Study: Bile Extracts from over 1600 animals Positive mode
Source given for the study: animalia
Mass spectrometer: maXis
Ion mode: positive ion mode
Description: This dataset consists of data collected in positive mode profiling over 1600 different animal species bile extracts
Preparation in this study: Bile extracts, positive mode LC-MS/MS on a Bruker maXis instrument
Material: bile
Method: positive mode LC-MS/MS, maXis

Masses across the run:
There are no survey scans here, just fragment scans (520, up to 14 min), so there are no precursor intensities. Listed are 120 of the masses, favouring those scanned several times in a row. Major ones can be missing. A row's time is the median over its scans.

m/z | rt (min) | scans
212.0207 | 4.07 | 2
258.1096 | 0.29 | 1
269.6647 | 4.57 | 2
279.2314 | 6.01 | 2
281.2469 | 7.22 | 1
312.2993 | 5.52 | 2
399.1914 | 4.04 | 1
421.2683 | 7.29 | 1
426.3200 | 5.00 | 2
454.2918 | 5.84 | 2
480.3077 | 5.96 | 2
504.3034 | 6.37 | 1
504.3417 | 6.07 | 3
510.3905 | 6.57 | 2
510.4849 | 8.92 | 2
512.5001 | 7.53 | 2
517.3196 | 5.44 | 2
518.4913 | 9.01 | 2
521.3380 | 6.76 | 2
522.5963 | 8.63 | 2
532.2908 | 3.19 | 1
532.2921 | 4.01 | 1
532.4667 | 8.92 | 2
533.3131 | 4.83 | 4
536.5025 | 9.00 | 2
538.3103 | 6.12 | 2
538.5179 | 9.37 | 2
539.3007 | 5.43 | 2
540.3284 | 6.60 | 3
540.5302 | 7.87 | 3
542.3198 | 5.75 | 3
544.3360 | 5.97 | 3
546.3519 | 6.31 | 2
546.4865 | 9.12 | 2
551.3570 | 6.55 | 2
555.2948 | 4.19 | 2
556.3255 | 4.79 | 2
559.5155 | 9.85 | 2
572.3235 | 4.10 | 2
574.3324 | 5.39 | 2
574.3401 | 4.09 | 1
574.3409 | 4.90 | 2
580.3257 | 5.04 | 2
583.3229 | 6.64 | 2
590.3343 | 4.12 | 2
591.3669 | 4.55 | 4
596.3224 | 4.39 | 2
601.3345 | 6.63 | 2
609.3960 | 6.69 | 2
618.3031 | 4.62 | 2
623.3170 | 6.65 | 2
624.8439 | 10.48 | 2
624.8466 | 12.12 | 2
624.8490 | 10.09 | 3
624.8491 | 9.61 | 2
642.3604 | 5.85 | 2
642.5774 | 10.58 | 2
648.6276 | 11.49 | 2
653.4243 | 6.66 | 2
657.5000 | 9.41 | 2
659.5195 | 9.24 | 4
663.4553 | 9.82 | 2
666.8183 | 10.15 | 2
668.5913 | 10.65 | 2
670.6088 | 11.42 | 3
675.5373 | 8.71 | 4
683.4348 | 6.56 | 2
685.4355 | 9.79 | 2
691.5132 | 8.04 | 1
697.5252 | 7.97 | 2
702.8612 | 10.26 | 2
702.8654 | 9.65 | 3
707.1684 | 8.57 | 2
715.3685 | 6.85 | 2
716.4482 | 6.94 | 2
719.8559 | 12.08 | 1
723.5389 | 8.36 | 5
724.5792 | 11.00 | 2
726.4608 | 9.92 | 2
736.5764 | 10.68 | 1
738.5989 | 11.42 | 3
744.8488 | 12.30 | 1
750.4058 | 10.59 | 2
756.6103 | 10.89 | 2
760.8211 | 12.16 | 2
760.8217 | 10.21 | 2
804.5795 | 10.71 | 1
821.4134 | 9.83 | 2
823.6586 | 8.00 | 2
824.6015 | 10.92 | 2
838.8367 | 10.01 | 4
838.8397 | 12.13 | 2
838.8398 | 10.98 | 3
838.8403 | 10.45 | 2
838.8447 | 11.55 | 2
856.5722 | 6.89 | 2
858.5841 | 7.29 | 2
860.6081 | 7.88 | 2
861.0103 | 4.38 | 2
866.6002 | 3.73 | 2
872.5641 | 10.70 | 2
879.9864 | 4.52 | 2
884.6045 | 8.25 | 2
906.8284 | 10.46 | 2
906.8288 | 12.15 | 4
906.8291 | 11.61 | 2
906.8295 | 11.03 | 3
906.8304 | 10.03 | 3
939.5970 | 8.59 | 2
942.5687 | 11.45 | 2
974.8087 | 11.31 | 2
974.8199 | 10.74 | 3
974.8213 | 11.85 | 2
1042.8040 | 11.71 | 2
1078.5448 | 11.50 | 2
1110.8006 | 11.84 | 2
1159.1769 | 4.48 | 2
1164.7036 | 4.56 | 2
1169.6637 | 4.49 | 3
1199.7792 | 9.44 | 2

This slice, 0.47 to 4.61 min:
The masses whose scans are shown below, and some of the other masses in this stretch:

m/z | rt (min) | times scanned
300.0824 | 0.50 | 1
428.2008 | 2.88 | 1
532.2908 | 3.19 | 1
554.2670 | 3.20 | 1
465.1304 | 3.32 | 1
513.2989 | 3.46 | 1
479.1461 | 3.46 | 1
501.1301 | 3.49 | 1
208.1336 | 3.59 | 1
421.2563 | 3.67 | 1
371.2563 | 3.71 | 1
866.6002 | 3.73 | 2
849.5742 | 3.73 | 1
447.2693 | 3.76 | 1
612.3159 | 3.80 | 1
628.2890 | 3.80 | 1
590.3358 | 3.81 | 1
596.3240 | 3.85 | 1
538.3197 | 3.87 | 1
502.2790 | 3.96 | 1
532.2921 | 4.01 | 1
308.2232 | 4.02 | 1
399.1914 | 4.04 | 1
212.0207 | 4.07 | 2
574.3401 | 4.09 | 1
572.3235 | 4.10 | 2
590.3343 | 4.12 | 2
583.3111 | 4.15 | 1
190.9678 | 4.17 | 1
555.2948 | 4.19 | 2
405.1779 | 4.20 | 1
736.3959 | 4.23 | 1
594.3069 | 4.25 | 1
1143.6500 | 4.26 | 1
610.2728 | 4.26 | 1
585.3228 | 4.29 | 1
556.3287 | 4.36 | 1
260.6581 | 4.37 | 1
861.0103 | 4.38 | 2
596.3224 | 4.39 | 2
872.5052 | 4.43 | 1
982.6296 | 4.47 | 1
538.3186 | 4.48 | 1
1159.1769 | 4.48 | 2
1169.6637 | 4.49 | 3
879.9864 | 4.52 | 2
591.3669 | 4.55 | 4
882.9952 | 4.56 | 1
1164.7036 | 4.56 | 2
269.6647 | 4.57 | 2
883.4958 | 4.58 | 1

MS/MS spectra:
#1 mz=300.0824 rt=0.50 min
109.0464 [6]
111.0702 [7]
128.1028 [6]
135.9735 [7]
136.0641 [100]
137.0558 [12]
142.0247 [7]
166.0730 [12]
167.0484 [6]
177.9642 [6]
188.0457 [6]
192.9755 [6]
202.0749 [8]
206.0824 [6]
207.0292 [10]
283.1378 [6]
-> Tentatively Besifovir, Nc1ncc2ncn(CC3(OCP(=O)(O)O)CC3)c2n1 or a related isomer (C10H14N5O4P, [M+H]+). Confidence 0.56.
Assigned peaks: 207.0292 = C4H8N4O4P+
Chance of each structure for C10H14N5O4P [M+H]+: Besifovir, Nc1ncc2ncn(CC3(OCP(=O)(O)O)CC3)c2n1, p=0.34 | not listed, p=0.66

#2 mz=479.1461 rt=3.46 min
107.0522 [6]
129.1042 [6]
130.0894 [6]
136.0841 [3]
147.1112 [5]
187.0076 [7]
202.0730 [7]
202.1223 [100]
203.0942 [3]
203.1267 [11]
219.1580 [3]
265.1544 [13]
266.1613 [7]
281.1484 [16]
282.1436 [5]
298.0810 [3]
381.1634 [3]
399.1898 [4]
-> Formula candidates: C22H27N2O8S+ 0.10. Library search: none.

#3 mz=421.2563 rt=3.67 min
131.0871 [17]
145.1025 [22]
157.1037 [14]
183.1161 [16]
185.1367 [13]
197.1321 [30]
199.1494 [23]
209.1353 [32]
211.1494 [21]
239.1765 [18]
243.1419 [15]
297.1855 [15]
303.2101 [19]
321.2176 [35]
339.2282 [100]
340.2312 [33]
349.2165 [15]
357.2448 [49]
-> Likely formula C24H36O6 ([M+H]+, ion C24H37O6+). Much of the strong signal is not assigned to this ion.

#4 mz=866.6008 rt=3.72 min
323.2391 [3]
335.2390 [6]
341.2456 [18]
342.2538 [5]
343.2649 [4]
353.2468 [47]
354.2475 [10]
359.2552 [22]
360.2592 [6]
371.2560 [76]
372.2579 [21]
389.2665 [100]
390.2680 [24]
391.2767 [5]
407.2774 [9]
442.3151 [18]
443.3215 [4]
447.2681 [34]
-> Tentative composition C48H84NO12+. This ion alone may not settle the call. Confidence 0.87.
Assigned peaks: 447.2681 = C33H35O+ | 389.2665 = C24H37O4+ | 371.2560 = C24H35O3+ | 353.2468 = C24H33O2+ | 343.2649 = C23H35O2+ | 341.2456 = C23H33O2+ | 335.2390 = C24H31O+

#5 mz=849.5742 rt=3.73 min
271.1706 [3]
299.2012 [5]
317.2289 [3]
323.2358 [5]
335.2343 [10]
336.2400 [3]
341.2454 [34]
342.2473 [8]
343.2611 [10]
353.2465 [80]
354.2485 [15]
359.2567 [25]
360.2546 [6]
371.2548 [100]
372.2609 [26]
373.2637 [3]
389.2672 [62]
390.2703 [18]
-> Ion formula C48H81O12+; adduct and structure open. Confidence 1.00.
Assigned peaks: 389.2672 = C24H37O4+ | 359.2567 = C23H35O3+ | 353.2465 = C24H33O2+ | 343.2611 = C23H35O2+ | 341.2454 = C23H33O2+ | 323.2358 = C23H31O+ | 299.2012 = C20H27O2+
Chance of each structure for C24H40O6 [2M+H]+: CC(CCC(=O)O)C1CCC2C3C(O)C(O)C4CC(O)CCC4(C)C3CC(O)C12C, p=0.19 | 2b-Hydroxycholate, CC(CCC(=O)O)C1CCC2C3C(O)CC4CC(O)C(O)CC4(C)C3CC(O)C12C, p=0.03 | not listed, p=0.78

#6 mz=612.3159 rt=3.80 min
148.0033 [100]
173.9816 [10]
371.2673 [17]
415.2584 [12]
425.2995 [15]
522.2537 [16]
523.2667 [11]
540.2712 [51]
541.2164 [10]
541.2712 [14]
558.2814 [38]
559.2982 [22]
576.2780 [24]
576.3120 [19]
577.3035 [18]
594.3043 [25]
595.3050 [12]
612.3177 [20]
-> Likely formula C29H51NO9S ([M+Na]+, ion C29H51NNaO9S+). Confidence 0.73. Likely class: Steroids and steroid derivatives.
Assigned peaks: 612.3177 = C29H51NNaO9S+ (precursor) | 594.3043 = C29H49NNaO8S+ | 559.2982 = C28H47O9S+ | 523.2667 = C26H44NaO7S+

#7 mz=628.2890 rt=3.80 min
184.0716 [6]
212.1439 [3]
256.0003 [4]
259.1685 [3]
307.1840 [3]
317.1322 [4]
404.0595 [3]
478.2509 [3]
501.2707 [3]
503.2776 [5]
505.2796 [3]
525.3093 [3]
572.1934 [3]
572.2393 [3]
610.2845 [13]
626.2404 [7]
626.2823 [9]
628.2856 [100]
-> Elutes with scan 6, and together they fit one molecule, C29H51NO9S, as [M+Na]+ there and [M+K]+ here. From this scan alone: Precursor loses H2O to 610.2845. No formula scored well. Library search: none.

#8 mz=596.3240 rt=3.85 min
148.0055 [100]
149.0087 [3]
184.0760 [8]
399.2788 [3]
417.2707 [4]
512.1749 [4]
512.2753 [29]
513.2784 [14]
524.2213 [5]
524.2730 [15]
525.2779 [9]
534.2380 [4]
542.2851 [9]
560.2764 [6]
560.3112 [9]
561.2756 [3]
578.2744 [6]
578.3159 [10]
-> Tentative composition C29H51NNaO8S+. Confidence 0.52. Likely class: Steroids and steroid derivatives.
Assigned peaks: 578.3159 = C29H49NNaO7S+

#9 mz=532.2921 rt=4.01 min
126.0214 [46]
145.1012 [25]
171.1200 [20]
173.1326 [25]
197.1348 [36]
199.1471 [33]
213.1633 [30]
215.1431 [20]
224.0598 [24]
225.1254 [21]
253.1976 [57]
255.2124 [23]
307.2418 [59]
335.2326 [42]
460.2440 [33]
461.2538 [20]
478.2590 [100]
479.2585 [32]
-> Likely formula C26H45NO8S ([M+H]+, ion C26H46NO8S+). Confidence 0.88. Likely class: Steroids and steroid derivatives.
Assigned peaks: 461.2538 = C23H41O7S+ | 307.2418 = C23H31+ | 224.0598 = C7H14NO5S+ | 215.1431 = C15H19O+ | 213.1633 = C16H21+ | 199.1471 = C15H19+ | 173.1326 = C13H17+ | 171.1200 = C10H19S+ | 145.1012 = C11H13+ | 126.0214 = C2H8NO3S+
Chance of each structure for C26H45NO8S [M+H]+: CC(CC(O)C(=O)NCCS(=O)(=O)O)C1CCC2C3C(O)CC4CC(O)CCC4(C)C3CC(O)C12C, p=0.45 | CC(CC(O)C(=O)NCCS(=O)(=O)O)C1CC(O)C2C3C(O)CC4CC(O)CCC4(C)C3CCC12C, p=0.07 | not listed, p=0.48

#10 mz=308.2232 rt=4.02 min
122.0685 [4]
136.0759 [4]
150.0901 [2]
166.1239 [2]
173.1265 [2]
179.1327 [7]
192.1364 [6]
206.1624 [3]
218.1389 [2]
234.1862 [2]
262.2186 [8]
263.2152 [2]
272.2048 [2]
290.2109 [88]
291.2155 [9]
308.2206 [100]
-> Likely formula C18H29NO3 ([M+H]+, ion C18H30NO3+). This scan alone may not settle the call. Confidence 0.91.
Assigned peaks: 308.2206 = C18H30NO3+ (precursor) | 290.2109 = C18H28NO2+ | 262.2186 = C17H28NO+ | 136.0759 = C8H10NO+

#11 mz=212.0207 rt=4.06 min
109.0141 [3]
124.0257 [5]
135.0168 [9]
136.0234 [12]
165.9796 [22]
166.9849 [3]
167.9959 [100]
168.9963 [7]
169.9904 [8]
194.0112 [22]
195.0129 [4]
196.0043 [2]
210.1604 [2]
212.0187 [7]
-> Tentative composition C9H10NOS2+. This scan alone may not settle the call. Much of the strong signal is not assigned to this ion.

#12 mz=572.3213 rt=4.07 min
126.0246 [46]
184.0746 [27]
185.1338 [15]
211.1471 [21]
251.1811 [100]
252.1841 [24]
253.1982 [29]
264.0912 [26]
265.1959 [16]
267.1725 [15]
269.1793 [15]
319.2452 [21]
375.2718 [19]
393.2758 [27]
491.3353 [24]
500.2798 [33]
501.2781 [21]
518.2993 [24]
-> Likely formula C29H49NO8S ([M+H]+, ion C29H50NO8S+). This scan alone may not settle the call. Confidence 0.72.
Assigned peaks: 518.2993 = C29H44NO5S+ | 491.3353 = C29H47O6+ | 319.2452 = C21H35S+ | 267.1725 = C19H23O+ | 265.1959 = C20H25+ | 264.0912 = C10H18NO5S+ | 253.1982 = C16H29S+ | 211.1471 = C16H19+ | 185.1338 = C14H17+

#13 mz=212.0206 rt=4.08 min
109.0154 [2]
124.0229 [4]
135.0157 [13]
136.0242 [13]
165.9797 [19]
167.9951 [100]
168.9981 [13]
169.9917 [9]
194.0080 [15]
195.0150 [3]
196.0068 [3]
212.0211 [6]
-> Likely 2-(1,3-benzothiazol-2-ylsulfanyl)ethanol, OCCSc1nc2ccccc2s1 (C9H9NOS2, [M+H]+). Confidence 0.73. Likely class: Benzothiazoles.
Assigned peaks: 212.0211 = C9H10NOS2+ (precursor) | 194.0080 = C9H8NS2+ | 167.9951 = C7H6NS2+ | 165.9797 = C7H4NS2+
Chance of each structure for C9H9NOS2 [M+H]+: 2-(1,3-benzothiazol-2-ylsulfanyl)ethanol, OCCSc1nc2ccccc2s1, p=0.73 | 1-(1,3-benzothiazol-2-ylsulfanyl)ethanol, CC(O)Sc1nc2ccccc2s1, p=0.03 | 2-(2,1-benzothiazol-3-ylsulfanyl)ethanol, OCCSc1snc2ccccc12, p=0.03 | not listed, p=0.21

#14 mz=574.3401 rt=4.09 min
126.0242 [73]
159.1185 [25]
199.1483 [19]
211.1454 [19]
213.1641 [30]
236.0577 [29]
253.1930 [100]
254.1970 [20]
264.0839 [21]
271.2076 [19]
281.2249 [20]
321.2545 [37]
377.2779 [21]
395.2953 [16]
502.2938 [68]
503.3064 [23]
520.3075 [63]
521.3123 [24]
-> Ion formula C29H52NO8S+; adduct and structure open. Confidence 1.00. Likely class: Steroids and steroid derivatives.
Assigned peaks: 503.3064 = C26H47O7S+ | 281.2249 = C21H29+ | 213.1641 = C16H21+ | 199.1483 = C15H19+ | 159.1185 = C12H15+

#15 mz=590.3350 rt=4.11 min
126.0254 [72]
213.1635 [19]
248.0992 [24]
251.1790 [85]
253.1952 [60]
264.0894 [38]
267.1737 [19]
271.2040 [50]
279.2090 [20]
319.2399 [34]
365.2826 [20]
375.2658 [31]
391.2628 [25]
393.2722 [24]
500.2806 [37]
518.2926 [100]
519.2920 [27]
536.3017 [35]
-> Tentative composition C29H52NO9S+. This ion alone may not settle the call. Confidence 0.88.
Assigned peaks: 518.2926 = C29H44NO5S+ | 391.2628 = C27H35O2+ | 375.2658 = C27H35O+ | 365.2826 = C26H37O+ | 319.2399 = C24H31+ | 279.2090 = C21H27+ | 271.2040 = C19H27O+ | 267.1737 = C19H23O+ | 253.1952 = C19H25+ | 251.1790 = C19H23+ | 213.1635 = C16H21+

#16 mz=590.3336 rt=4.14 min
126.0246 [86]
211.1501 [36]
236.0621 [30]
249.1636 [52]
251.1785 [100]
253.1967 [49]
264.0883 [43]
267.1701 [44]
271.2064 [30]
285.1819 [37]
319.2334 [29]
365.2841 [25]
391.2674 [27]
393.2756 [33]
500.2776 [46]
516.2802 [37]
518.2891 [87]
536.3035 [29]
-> Tentative composition C29H52NO9S+. This ion alone may not settle the call. Confidence 0.52.
Assigned peaks: 536.3035 = C29H46NO6S+ | 365.2841 = C26H37O+ | 271.2064 = C19H27O+ | 251.1785 = C19H23+ | 249.1636 = C19H21+

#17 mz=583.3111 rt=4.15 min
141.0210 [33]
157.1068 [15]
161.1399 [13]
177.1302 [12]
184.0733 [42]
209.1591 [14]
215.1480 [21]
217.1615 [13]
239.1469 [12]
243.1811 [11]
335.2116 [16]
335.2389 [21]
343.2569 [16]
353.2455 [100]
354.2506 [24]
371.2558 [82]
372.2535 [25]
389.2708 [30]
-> Low-mass fragments fit 161.1399 C6H17N4O+. No formula scored well. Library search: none.

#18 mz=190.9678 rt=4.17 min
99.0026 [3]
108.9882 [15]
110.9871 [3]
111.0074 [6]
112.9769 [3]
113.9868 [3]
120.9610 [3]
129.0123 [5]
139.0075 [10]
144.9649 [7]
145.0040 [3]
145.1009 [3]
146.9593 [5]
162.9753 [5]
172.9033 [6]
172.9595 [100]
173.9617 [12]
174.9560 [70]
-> Reads as inorganic or metal-containing ion. Confidence 0.80.

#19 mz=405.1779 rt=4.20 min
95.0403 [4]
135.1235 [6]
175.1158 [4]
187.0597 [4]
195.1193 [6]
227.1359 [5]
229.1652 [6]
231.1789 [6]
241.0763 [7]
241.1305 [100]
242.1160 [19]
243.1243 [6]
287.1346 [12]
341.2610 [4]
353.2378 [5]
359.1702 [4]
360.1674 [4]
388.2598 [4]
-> Tentative composition C22H26N2NaO4+. This scan alone may not settle the call. Confidence 0.87.
Assigned peaks: 287.1346 = C14H20N2NaO3+ | 241.1305 = C13H18N2NaO+ | 241.0763 = C15H10N2Na+

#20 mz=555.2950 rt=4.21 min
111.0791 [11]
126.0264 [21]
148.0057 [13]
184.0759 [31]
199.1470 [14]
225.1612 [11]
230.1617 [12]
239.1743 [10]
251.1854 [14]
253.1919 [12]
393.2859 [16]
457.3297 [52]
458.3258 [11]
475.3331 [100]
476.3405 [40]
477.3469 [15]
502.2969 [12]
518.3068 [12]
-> Precursor loses HPO3 to 475.3331. No formula scored well. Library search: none.

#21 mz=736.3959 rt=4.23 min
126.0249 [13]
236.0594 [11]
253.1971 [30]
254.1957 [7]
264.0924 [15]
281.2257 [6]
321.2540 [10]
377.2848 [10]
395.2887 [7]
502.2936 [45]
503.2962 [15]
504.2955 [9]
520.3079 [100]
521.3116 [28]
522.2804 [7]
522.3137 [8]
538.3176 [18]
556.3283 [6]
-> Likely formula C35H61NO13S ([M+H]+, ion C35H62NO13S+). Confidence 0.75. Likely class: Steroids and steroid derivatives.
Assigned peaks: 281.2257 = C21H29+ | 264.0924 = C10H18NO5S+ | 254.1957 = C15H28NS+ | 236.0594 = C8H14NO5S+

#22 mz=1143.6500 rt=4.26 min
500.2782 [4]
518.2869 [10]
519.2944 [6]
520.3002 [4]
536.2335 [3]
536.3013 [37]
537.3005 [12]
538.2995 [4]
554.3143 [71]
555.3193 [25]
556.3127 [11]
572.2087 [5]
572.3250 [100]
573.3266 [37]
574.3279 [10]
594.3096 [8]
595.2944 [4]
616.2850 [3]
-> Tentative composition C58H99N2O16S2+. This ion alone may not settle the call. Much of the strong signal is not assigned to this ion.

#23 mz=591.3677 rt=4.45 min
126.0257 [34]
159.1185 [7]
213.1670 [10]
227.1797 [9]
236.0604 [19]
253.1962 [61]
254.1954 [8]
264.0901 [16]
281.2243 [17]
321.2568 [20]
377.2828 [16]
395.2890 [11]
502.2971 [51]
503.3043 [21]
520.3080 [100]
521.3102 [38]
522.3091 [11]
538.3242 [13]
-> [M+NH4]+ of C29H51NO8S; best candidate, uncertain: CC(CCC(O)C(C)C(=O)NCCS(=O)(=O)O)C1CCC2C3C(O)CC4CC(O)CCC4(C)C3CC(O)C12C. Confidence 0.58. Likely class: Steroids and steroid derivatives.
Assigned peaks: 538.3242 = C29H48NO6S+ | 522.3091 = C25H48NO8S+ | 520.3080 = C29H46NO5S+ | 503.3043 = C26H47O7S+ | 281.2243 = C16H29N2O2+ | 264.0901 = C10H18NO5S+ | 254.1954 = C15H28NS+ | 253.1962 = C19H25+ | 236.0604 = C8H14NO5S+ | 227.1797 = C17H23+ | 213.1670 = C13H25S+ | 159.1185 = C12H15+
Chance of each structure for C29H51NO8S [M+NH4]+: CC(CCC(O)C(C)C(=O)NCCS(=O)(=O)O)C1CCC2C3C(O)CC4CC(O)CCC4(C)C3CC(O)C12C, p=0.58 | not listed, p=0.42

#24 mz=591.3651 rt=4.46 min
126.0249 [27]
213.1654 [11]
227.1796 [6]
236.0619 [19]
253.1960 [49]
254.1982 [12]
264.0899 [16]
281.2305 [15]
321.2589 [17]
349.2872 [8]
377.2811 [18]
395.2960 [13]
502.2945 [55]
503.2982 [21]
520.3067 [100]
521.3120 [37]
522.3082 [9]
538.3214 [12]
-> [M+NH4]+ of C29H51NO8S; best candidate, uncertain: CC(CCC(O)C(C)C(=O)NCCS(=O)(=O)O)C1CCC2C3C(O)CC4CC(O)CCC4(C)C3CC(O)C12C. Confidence 0.58. Likely class: Steroids and steroid derivatives.
Assigned peaks: 538.3214 = C29H48NO6S+ | 522.3082 = C25H48NO8S+ | 281.2305 = C18H33S+ | 264.0899 = C10H18NO5S+ | 253.1960 = C19H25+ | 227.1796 = C17H23+ | 213.1654 = C16H21+
Chance of each structure for C29H51NO8S [M+NH4]+: CC(CCC(O)C(C)C(=O)NCCS(=O)(=O)O)C1CCC2C3C(O)CC4CC(O)CCC4(C)C3CC(O)C12C, p=0.58 | not listed, p=0.42

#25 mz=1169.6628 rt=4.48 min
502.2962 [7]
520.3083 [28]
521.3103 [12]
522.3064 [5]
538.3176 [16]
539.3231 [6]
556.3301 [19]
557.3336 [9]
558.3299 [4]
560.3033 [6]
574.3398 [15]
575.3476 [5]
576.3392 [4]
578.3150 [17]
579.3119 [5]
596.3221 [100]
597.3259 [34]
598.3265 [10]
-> Comes out with scan 23, and together they fit one molecule, C29H51NO8S, as [M+NH4]+ there and [2M+Na]+ here. The ion is then C58H102N2NaO16S2+.

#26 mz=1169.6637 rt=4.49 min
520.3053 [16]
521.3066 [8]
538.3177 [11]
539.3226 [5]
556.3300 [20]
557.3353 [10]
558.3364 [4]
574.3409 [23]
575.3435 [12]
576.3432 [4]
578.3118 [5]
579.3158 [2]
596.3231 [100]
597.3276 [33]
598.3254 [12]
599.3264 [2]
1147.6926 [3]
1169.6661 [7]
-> Elutes with scan 23, and together they fit one molecule, C29H51NO8S, as [M+NH4]+ there and [2M+Na]+ here. The ion is then C58H102N2NaO16S2+.

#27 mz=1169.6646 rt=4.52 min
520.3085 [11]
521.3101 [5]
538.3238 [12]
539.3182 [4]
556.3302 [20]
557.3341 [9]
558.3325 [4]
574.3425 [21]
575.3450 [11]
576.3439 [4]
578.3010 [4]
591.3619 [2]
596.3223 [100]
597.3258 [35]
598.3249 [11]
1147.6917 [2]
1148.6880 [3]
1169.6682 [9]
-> Appears at about the same time as scan 23, and together they fit one molecule, C29H51NO8S, as [M+NH4]+ there and [2M+Na]+ here. So this ion is probably C58H102N2NaO16S2+.

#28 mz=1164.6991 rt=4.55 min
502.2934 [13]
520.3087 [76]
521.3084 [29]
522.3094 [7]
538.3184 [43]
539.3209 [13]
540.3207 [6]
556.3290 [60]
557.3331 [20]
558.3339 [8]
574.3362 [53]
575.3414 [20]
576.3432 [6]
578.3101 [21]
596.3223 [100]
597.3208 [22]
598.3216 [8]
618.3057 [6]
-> Appears at about the same time as scan 23, and together they fit one molecule, C29H51NO8S, as [M+NH4]+ there and [2M+NH4]+ here. The ion is then C58H106N3O16S2+.

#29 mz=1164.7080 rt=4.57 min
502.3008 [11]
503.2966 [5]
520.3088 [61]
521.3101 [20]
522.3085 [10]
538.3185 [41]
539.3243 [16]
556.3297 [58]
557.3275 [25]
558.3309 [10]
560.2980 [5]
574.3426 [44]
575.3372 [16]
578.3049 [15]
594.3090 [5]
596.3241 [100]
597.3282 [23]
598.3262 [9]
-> Appears at about the same time as scan 23, and the two masses fit one molecule, C29H51NO8S, as [M+NH4]+ there and [2M+NH4]+ here. That would make the ion C58H106N3O16S2+.

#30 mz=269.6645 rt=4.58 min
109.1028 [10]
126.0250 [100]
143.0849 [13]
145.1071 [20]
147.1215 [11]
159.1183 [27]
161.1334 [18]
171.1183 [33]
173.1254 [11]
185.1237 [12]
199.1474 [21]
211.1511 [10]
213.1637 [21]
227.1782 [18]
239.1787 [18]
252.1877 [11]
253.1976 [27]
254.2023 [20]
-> No formula scored well. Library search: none.

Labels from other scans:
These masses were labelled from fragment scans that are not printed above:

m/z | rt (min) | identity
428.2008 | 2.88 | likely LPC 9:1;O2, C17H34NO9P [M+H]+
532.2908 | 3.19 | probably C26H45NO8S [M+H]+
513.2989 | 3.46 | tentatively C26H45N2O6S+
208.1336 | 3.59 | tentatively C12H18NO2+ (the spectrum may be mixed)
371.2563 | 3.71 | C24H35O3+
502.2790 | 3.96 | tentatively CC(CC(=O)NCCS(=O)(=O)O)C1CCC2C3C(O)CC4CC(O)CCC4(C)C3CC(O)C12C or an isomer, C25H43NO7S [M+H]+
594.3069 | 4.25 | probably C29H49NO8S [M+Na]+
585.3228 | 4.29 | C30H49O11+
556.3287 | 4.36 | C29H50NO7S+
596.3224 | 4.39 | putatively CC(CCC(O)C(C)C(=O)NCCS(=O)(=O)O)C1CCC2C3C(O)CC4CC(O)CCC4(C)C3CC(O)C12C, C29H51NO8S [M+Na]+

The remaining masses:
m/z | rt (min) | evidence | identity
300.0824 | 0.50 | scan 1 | tentatively Besifovir or an isomer, C10H14N5O4P [M+H]+
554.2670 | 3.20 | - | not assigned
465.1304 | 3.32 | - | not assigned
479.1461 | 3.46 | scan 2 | not assigned
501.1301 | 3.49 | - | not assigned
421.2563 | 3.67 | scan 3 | probably C24H36O6 [M+H]+ (the spectrum may be mixed)
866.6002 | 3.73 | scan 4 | tentatively C48H84NO12+
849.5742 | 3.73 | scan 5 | C48H81O12+
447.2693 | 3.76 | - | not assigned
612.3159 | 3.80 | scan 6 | probably C29H51NO9S [M+Na]+
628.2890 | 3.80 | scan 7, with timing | probably [M+K]+ of the molecule that gives 612.3159 (C29H51NO9S)
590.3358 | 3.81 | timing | probably [M+H]+ of the molecule that gives 612.3159 (C29H51NO9S)
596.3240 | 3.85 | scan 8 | tentatively C29H51NNaO8S+
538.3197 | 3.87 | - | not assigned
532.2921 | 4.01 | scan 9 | probably C26H45NO8S [M+H]+
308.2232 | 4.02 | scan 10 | probably C18H29NO3 [M+H]+
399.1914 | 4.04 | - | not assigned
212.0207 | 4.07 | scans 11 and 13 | likely 2-(1,3-benzothiazol-2-ylsulfanyl)ethanol, C9H9NOS2 [M+H]+, usually a lab contaminant
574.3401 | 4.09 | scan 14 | C29H52NO8S+
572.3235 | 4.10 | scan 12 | probably C29H49NO8S [M+H]+
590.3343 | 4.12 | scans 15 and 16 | tentatively C29H52NO9S+
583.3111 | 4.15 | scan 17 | not assigned
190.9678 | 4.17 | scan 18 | probably an inorganic or metal-containing ion
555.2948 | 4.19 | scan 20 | not assigned
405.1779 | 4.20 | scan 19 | tentatively C22H26N2NaO4+
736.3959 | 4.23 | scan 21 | probably C35H61NO13S [M+H]+
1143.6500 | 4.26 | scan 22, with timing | probably [2M+H]+ of the molecule that gives 594.3069 (C29H49NO8S)
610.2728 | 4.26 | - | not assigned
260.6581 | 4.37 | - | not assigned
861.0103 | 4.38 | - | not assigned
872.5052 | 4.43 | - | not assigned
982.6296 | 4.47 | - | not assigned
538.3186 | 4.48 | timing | probably [M+H-2H2O]+ of the molecule that gives 591.3669 (C29H51NO8S)
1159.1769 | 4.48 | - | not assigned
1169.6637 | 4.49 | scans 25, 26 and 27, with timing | probably [2M+Na]+ of the molecule that gives 591.3669 (C29H51NO8S)
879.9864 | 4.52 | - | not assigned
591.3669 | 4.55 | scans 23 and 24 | tentatively CC(CCC(O)C(C)C(=O)NCCS(=O)(=O)O)C1CCC2C3C(O)CC4CC(O)CCC4(C)C3CC(O)C12C, C29H51NO8S [M+NH4]+
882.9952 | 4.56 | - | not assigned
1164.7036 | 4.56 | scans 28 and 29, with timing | probably [2M+NH4]+ of the molecule that gives 591.3669 (C29H51NO8S)
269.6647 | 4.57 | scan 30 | not assigned
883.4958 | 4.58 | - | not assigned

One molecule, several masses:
- At 3.80 min, 3 masses probably come from one molecule, C29H51NO9S: 612.3159 [M+Na]+, 590.3358 [M+H]+ and 628.2890 [M+K]+.
- At 4.25 min, 2 masses probably come from one molecule, C29H49NO8S: 594.3069 [M+Na]+ and 1143.6500 [2M+H]+.
- At 4.55 min, 4 masses probably come from one molecule, tentatively CC(CCC(O)C(C)C(=O)NCCS(=O)(=O)O)C1CCC2C3C(O)CC4CC(O)CCC4(C)C3CC(O)C12C (C29H51NO8S): 591.3669 [M+NH4]+, 538.3186 [M+H-2H2O]+, 1169.6637 [2M+Na]+ and 1164.7036 [2M+NH4]+.